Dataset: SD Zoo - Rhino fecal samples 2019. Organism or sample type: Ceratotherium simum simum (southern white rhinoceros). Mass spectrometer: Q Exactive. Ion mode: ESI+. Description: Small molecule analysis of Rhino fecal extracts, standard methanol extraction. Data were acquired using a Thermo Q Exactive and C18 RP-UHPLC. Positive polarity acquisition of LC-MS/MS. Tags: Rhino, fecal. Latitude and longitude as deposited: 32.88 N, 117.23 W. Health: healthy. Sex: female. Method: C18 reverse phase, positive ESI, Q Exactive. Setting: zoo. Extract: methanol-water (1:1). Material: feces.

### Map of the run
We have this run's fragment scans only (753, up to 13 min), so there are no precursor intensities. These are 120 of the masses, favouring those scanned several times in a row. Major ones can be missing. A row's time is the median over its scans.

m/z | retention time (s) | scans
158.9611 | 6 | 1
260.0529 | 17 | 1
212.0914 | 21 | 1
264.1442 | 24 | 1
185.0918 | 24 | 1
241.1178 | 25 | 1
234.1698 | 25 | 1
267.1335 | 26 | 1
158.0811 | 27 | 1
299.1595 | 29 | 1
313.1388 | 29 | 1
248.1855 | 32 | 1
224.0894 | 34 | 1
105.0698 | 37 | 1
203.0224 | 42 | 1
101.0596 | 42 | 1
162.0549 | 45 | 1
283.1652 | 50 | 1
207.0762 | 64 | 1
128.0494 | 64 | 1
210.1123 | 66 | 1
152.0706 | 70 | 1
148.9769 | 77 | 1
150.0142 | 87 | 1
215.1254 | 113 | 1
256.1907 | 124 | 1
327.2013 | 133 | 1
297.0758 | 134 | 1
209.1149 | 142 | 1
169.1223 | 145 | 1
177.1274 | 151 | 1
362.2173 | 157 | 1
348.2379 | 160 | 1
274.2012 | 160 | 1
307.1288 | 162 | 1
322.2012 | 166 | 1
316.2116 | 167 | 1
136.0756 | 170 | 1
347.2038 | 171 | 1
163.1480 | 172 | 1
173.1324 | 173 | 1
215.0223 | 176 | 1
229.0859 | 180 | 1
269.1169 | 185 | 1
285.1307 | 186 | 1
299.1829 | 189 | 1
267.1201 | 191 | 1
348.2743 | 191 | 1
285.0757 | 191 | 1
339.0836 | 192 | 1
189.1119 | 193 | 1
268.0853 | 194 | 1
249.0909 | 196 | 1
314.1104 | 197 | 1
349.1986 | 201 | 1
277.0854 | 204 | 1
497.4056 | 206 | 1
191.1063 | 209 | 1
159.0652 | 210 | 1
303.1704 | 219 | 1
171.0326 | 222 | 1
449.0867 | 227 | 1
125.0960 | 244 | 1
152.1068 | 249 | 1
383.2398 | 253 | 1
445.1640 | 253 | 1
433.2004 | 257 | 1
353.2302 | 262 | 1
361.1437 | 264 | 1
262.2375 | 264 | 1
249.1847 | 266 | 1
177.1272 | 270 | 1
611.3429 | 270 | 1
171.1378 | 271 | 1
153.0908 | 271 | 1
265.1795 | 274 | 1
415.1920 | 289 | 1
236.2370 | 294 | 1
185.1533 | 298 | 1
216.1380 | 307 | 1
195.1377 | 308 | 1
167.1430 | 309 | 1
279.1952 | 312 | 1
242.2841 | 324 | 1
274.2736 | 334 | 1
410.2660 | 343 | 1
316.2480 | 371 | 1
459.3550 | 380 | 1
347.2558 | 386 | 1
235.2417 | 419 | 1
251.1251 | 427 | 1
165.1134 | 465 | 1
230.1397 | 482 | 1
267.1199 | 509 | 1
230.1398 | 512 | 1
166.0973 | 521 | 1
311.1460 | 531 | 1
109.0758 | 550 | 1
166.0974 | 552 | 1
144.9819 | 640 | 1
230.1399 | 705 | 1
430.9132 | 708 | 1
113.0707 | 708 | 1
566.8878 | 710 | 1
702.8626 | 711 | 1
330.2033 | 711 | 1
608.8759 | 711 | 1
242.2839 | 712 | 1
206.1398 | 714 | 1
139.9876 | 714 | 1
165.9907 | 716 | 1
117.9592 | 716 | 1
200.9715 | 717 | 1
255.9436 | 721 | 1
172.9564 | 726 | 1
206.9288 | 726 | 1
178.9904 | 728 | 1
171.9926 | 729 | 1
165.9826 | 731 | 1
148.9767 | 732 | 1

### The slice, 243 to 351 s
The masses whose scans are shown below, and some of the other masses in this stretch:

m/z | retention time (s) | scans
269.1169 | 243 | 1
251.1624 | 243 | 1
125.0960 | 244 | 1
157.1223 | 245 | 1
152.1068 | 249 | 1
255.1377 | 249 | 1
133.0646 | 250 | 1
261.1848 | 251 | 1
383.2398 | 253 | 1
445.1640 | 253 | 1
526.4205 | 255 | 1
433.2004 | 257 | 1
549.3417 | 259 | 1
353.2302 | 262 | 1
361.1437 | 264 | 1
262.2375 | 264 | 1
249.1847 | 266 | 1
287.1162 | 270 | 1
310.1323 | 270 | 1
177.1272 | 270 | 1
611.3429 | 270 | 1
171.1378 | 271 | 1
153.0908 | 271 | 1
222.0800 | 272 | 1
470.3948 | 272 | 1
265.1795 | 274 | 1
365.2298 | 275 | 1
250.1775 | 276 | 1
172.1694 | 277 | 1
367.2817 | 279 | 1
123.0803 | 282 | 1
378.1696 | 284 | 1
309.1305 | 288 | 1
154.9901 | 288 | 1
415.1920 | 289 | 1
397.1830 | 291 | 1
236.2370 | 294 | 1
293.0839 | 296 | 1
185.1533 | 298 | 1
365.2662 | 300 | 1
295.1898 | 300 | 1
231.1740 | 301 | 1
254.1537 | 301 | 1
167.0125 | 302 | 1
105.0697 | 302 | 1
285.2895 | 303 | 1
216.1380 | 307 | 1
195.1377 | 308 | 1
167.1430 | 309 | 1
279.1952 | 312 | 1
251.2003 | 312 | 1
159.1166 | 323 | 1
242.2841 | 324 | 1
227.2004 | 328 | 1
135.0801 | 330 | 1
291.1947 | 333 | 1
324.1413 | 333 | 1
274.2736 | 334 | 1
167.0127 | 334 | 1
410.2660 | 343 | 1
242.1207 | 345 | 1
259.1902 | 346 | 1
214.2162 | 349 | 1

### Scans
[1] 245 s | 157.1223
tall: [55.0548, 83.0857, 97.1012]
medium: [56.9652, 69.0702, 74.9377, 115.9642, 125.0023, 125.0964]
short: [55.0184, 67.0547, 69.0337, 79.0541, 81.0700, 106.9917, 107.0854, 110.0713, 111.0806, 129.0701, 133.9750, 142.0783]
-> Ion formula probably C9H17O2+. Confidence 0.74.
Peak assignments:
- 125.0964: C8H13O+ (loss of CH4O)
- 111.0806: C7H11O+ (loss of C2H6O)
- 107.0854: C8H11+
- 97.1012: C7H13+ (loss of C2H4O2)
- 83.0857: C6H11+ (loss of C3H6O2)
- 81.0700: C6H9+ (loss of C3H8O2)
- 79.0541: C6H7+
- 69.0702: C5H9+ (loss of C4H8O2)
- 69.0337: C4H5O+ (loss of C5H12O)
- 67.0547: C5H7+ (loss of C4H10O2)
- 55.0548: C4H7+
- 55.0184: C3H3O+

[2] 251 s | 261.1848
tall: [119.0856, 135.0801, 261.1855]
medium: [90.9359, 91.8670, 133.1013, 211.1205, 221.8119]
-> Ion formula probably C17H25O2+.

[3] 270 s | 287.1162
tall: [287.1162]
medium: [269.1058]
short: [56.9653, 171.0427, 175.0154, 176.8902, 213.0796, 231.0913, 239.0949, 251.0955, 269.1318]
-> Reads as metal adduct ion. Confidence 0.66.

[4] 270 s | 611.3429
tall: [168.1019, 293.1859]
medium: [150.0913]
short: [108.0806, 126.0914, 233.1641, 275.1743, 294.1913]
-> Ion formula probably C33H47N4O7+. Confidence 0.83. Likely class: Tetrapyrroles and derivatives. A better scan would help confirm this.
Peak assignments:
- 293.1859: C16H25N2O3+
- 275.1743: C16H23N2O2+
- 168.1019: C9H14NO2+
- 150.0913: C9H12NO+
- 126.0914: C7H12NO+
- 108.0806: C7H10N+

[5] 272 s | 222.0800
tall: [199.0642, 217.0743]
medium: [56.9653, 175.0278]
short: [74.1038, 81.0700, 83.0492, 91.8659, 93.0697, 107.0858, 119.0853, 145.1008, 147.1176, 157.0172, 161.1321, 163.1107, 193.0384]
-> Probably not a sample metabolite as such: calcium adduct ion, CaC10H16NO2+. Confidence 0.53.

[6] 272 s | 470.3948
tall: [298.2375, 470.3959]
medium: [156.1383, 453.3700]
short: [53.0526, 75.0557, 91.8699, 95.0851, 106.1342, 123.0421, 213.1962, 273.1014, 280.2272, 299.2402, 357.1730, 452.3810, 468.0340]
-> Ion formula probably C26H52N3O4+. Confidence 0.60.
Peak assignments:
- 470.3959: C26H52N3O4+ (precursor)
- 298.2375: C17H32NO3+
- 280.2272: C17H30NO2+
- 213.1962: C12H25N2O+
- 156.1383: C9H18NO+

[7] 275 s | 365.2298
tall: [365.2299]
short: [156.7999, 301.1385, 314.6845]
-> Ion formula probably C19H34NaO5+. A better scan would help confirm this.

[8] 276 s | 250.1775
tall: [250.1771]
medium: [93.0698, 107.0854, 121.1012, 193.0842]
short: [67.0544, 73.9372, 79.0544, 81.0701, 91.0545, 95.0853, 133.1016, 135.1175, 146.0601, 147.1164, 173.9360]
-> C13H25NNaO2+; most likely C13H25NO2 as [M+Na]+. No structure assigned. This ion alone may not settle the call. Confidence 0.80.
Peak assignments:
- 250.1771: C13H25NNaO2+ (precursor)
- 147.1164: C11H15+
- 135.1175: C10H15+
- 133.1016: C10H13+
- 121.1012: C9H13+
- 107.0854: C8H11+
- 95.0853: C7H11+
- 93.0698: C7H9+
- 91.0545: C7H7+
- 81.0701: C6H9+
- 79.0544: C6H7+
- 67.0544: C5H7+

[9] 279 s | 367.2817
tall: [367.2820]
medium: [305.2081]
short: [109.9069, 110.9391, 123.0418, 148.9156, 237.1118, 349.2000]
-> Ion formula probably C20H40NaO4+. A better scan would help confirm this. Confidence 0.83.
Peak assignments:
- 367.2820: C20H40NaO4+ (precursor)
- 123.0418: C5H8NaO2+

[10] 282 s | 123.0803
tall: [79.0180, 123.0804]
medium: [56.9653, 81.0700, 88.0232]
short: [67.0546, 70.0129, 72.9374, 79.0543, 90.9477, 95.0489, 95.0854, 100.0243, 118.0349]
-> C8H11O+; most likely C8H10O as [M+H]+. No structure assigned.

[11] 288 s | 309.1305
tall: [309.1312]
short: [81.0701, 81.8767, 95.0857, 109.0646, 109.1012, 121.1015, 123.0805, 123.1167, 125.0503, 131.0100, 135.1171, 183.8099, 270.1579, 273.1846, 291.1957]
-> Ion formula probably C14H22NaO6+. A better scan would help confirm this. Confidence 0.80.
Peak assignments:
- 309.1312: C14H22NaO6+ (precursor)
- 135.1171: C10H15+
- 131.0100: C6H4NaO2+
- 123.1167: C9H15+
- 123.0805: C8H11O+
- 121.1015: C9H13+
- 109.1012: C8H13+
- 109.0646: C7H9O+
- 95.0857: C7H11+
- 81.0701: C6H9+

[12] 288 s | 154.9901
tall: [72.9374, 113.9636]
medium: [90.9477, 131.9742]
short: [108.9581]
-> Reads as inorganic or metal-containing ion. Confidence 0.80.

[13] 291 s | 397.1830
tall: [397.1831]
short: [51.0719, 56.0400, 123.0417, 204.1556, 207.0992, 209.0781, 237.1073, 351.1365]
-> Ion formula probably C18H30NaO8+. Confidence 0.85.
Peak assignments:
- 397.1831: C18H30NaO8+ (precursor)
- 209.0781: C9H14NaO4+
- 207.0992: C10H16NaO3+
- 123.0417: C5H8NaO2+
Candidates for C18H30O8 [M+Na]+, with the chance of each:
- tetraethyl hexane-1,1,6,6-tetracarboxylate, CCOC(=O)C(CCCCC(C(=O)OCC)C(=O)OCC)C(=O)OCC: 33%
- tetraethyl hexane-2,2,3,3-tetracarboxylate, CCOC(=O)C(CC)(C(=O)OCC)C(CC)(C(=O)OCC)C(=O)OCC: 7%
- something else: 60%

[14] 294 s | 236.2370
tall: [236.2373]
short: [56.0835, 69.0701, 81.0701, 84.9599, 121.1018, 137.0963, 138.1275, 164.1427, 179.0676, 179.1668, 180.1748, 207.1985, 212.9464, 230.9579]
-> Ion formula probably C16H30N+. Confidence 0.88.
Peak assignments:
- 236.2373: C16H30N+ (precursor)
- 180.1748: C12H22N+ (loss of C4H8)
- 164.1427: C11H18N+ (loss of C5H12)
- 138.1275: C9H16N+ (loss of C7H14)
- 121.1018: C9H13+
- 81.0701: C6H9+
- 69.0701: C5H9+
Candidates for C16H29N [M+H]+, with the chance of each:
- Lepadiformine C, CCCCC1CCC2CCCCC23CCCN13: 34%
- C=CCCCC1CCC(CC)C2CCCCN12: 14%
- CCC=CCCCC1CCC(C)C2CCCN12: 9%
- something else: 43%

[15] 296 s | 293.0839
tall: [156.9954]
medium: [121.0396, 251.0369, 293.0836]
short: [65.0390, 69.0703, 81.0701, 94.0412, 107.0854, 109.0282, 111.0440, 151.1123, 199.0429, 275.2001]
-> [M+H]+ of C15H16O4S; best candidate, uncertain: 4-((4-Isopropoxyphenyl)sulfonyl)phenol, CC(C)Oc1ccc(S(=O)(=O)c2ccc(O)cc2)cc1. Confidence 0.58. Likely class: Benzene and substituted derivatives.
Peak assignments:
- 293.0836: C15H17O4S+ (precursor)
- 251.0369: C12H11O4S+ (loss of C3H6)
- 199.0429: C9H11O3S+ (loss of C6H6O)
- 156.9954: C6H5O3S+
- 111.0440: C6H7O2+
- 109.0282: C6H5O2+
- 81.0701: C6H9+
Candidates for C15H16O4S [M+H]+, with the chance of each:
- 4-((4-Isopropoxyphenyl)sulfonyl)phenol, CC(C)Oc1ccc(S(=O)(=O)c2ccc(O)cc2)cc1: 58%
- something else: 42%

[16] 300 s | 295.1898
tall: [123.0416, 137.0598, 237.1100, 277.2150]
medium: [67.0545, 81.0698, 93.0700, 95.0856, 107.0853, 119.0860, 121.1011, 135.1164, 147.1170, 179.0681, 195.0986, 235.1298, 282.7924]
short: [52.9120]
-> Ion formula C17H27O4+; adduct and structure open. A better scan would help confirm this.

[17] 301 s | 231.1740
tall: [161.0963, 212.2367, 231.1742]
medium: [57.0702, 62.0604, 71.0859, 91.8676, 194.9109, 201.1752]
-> Ion formula C16H23O+; adduct and structure open. A better scan would help confirm this.

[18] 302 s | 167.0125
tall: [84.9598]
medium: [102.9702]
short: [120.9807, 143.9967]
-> Reads as inorganic or metal-containing ion. Confidence 0.80.

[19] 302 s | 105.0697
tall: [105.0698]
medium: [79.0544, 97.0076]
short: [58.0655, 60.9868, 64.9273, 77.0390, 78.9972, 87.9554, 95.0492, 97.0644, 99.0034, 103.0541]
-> Ion formula C8H9+; adduct and structure open.

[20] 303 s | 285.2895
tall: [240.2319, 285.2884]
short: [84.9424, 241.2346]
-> Tentatively N-[3-(Dimethylamino)propyl]dodecanamide, CCCCCCCCCCCC(=O)NCCCN(C)C or a related isomer (C17H36N2O, [M+H]+). Confidence 0.51.
Peak assignments:
- 285.2884: C17H37N2O+ (precursor)
- 240.2319: C15H30NO+ (loss of C2H7N)

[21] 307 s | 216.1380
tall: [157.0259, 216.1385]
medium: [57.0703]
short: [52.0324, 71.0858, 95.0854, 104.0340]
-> Ion formula probably C14H18NO+.

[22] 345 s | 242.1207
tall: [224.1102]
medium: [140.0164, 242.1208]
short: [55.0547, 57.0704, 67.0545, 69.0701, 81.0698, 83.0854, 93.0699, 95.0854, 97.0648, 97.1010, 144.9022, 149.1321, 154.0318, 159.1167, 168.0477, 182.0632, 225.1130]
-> C12H20NO2S+; most likely C12H19NO2S as [M+H]+. No structure assigned. Confidence 0.76.
Peak assignments:
- 242.1208: C12H20NO2S+ (precursor)
- 224.1102: C12H18NOS+ (loss of H2O)
- 182.0632: C9H12NOS+ (loss of C3H8O)
- 168.0477: C8H10NOS+ (loss of C4H10O)
- 154.0318: C7H8NOS+ (loss of C5H12O)
- 149.1321: C11H17+ (loss of CH3NO2S)
- 140.0164: C6H6NOS+
- 97.1010: C7H13+
- 97.0648: C6H9O+
- 95.0854: C7H11+
- 93.0699: C7H9+
- 83.0854: C6H11+
- 81.0698: C6H9+
- 69.0701: C5H9+
- 57.0704: C4H9+
- 55.0547: C4H7+

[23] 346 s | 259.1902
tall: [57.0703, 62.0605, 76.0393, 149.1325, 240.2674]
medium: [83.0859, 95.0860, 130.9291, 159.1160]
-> C14H27O4+; most likely C14H26O4 as [M+H]+. No structure assigned. Confidence 0.95.
Peak assignments:
- 159.1160: C12H15+
- 149.1325: C11H17+
- 95.0860: C7H11+
- 83.0859: C6H11+
- 57.0703: C4H9+

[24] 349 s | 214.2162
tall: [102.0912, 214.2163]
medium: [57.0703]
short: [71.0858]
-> C13H28NO+; most likely C13H27NO as [M+H]+. No structure assigned. Confidence 1.00.
Peak assignments:
- 214.2163: C13H28NO+ (precursor)
- 102.0912: C5H12NO+
- 71.0858: C5H11+
- 57.0703: C4H9+
Candidates for C13H27NO [M+H]+, with the chance of each:
- N-octylpentanamide, CCCCCCCCNC(=O)CCCC: 10%
- something else: 90%

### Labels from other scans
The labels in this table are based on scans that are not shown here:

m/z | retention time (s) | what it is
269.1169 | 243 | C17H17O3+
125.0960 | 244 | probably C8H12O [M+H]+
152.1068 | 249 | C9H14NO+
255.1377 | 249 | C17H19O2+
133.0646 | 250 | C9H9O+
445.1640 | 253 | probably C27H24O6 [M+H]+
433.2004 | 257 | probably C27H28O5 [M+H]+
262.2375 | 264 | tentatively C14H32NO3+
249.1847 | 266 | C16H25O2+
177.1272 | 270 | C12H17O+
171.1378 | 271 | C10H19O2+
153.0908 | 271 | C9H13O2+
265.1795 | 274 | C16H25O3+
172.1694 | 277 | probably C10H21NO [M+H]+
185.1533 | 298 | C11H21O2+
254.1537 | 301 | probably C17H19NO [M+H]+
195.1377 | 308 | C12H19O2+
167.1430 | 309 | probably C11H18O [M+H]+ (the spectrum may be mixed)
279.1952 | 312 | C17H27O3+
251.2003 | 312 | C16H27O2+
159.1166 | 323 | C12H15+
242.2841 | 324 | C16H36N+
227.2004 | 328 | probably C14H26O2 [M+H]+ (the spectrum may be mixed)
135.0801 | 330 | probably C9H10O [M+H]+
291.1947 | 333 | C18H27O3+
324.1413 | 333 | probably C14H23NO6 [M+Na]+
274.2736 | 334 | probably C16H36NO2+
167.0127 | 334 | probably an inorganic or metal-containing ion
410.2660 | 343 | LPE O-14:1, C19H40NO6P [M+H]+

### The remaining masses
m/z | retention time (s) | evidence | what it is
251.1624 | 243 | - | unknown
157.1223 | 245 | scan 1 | tentatively C9H17O2+
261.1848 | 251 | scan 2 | tentatively C17H25O2+
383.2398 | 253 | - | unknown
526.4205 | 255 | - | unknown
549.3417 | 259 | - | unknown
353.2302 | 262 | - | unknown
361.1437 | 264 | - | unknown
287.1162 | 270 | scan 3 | probably a metal adduct ion
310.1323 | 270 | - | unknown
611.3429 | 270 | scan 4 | tentatively C33H47N4O7+
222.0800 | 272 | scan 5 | probably a calcium adduct ion
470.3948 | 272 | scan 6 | tentatively C26H52N3O4+
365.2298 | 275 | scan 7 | tentatively C19H34NaO5+
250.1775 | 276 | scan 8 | probably C13H25NO2 [M+Na]+
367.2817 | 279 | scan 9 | tentatively C20H40NaO4+
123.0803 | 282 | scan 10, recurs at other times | probably C8H10O [M+H]+ (perhaps background, or a peak's tail)
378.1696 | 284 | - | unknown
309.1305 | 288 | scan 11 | tentatively C14H22NaO6+
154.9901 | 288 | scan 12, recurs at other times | probably an inorganic or metal-containing ion (perhaps background, or a peak's tail)
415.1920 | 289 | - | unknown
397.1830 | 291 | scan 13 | tentatively C18H30NaO8+
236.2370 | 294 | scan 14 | tentatively C16H30N+
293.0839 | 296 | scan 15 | tentatively 4-((4-Isopropoxyphenyl)sulfonyl)phenol, C15H16O4S [M+H]+, usually a lab contaminant
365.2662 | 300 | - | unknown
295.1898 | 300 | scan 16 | probably C17H27O4+
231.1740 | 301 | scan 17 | probably C16H23O+
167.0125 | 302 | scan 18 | probably an inorganic or metal-containing ion
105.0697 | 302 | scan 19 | probably C8H9+
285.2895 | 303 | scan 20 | tentatively N-[3-(Dimethylamino)propyl]dodecanamide or an isomer, C17H36N2O [M+H]+, usually a lab contaminant
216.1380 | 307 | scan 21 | tentatively C14H18NO+
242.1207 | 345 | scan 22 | probably C12H19NO2S [M+H]+
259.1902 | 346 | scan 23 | probably C14H26O4 [M+H]+
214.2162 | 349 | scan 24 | probably C13H27NO [M+H]+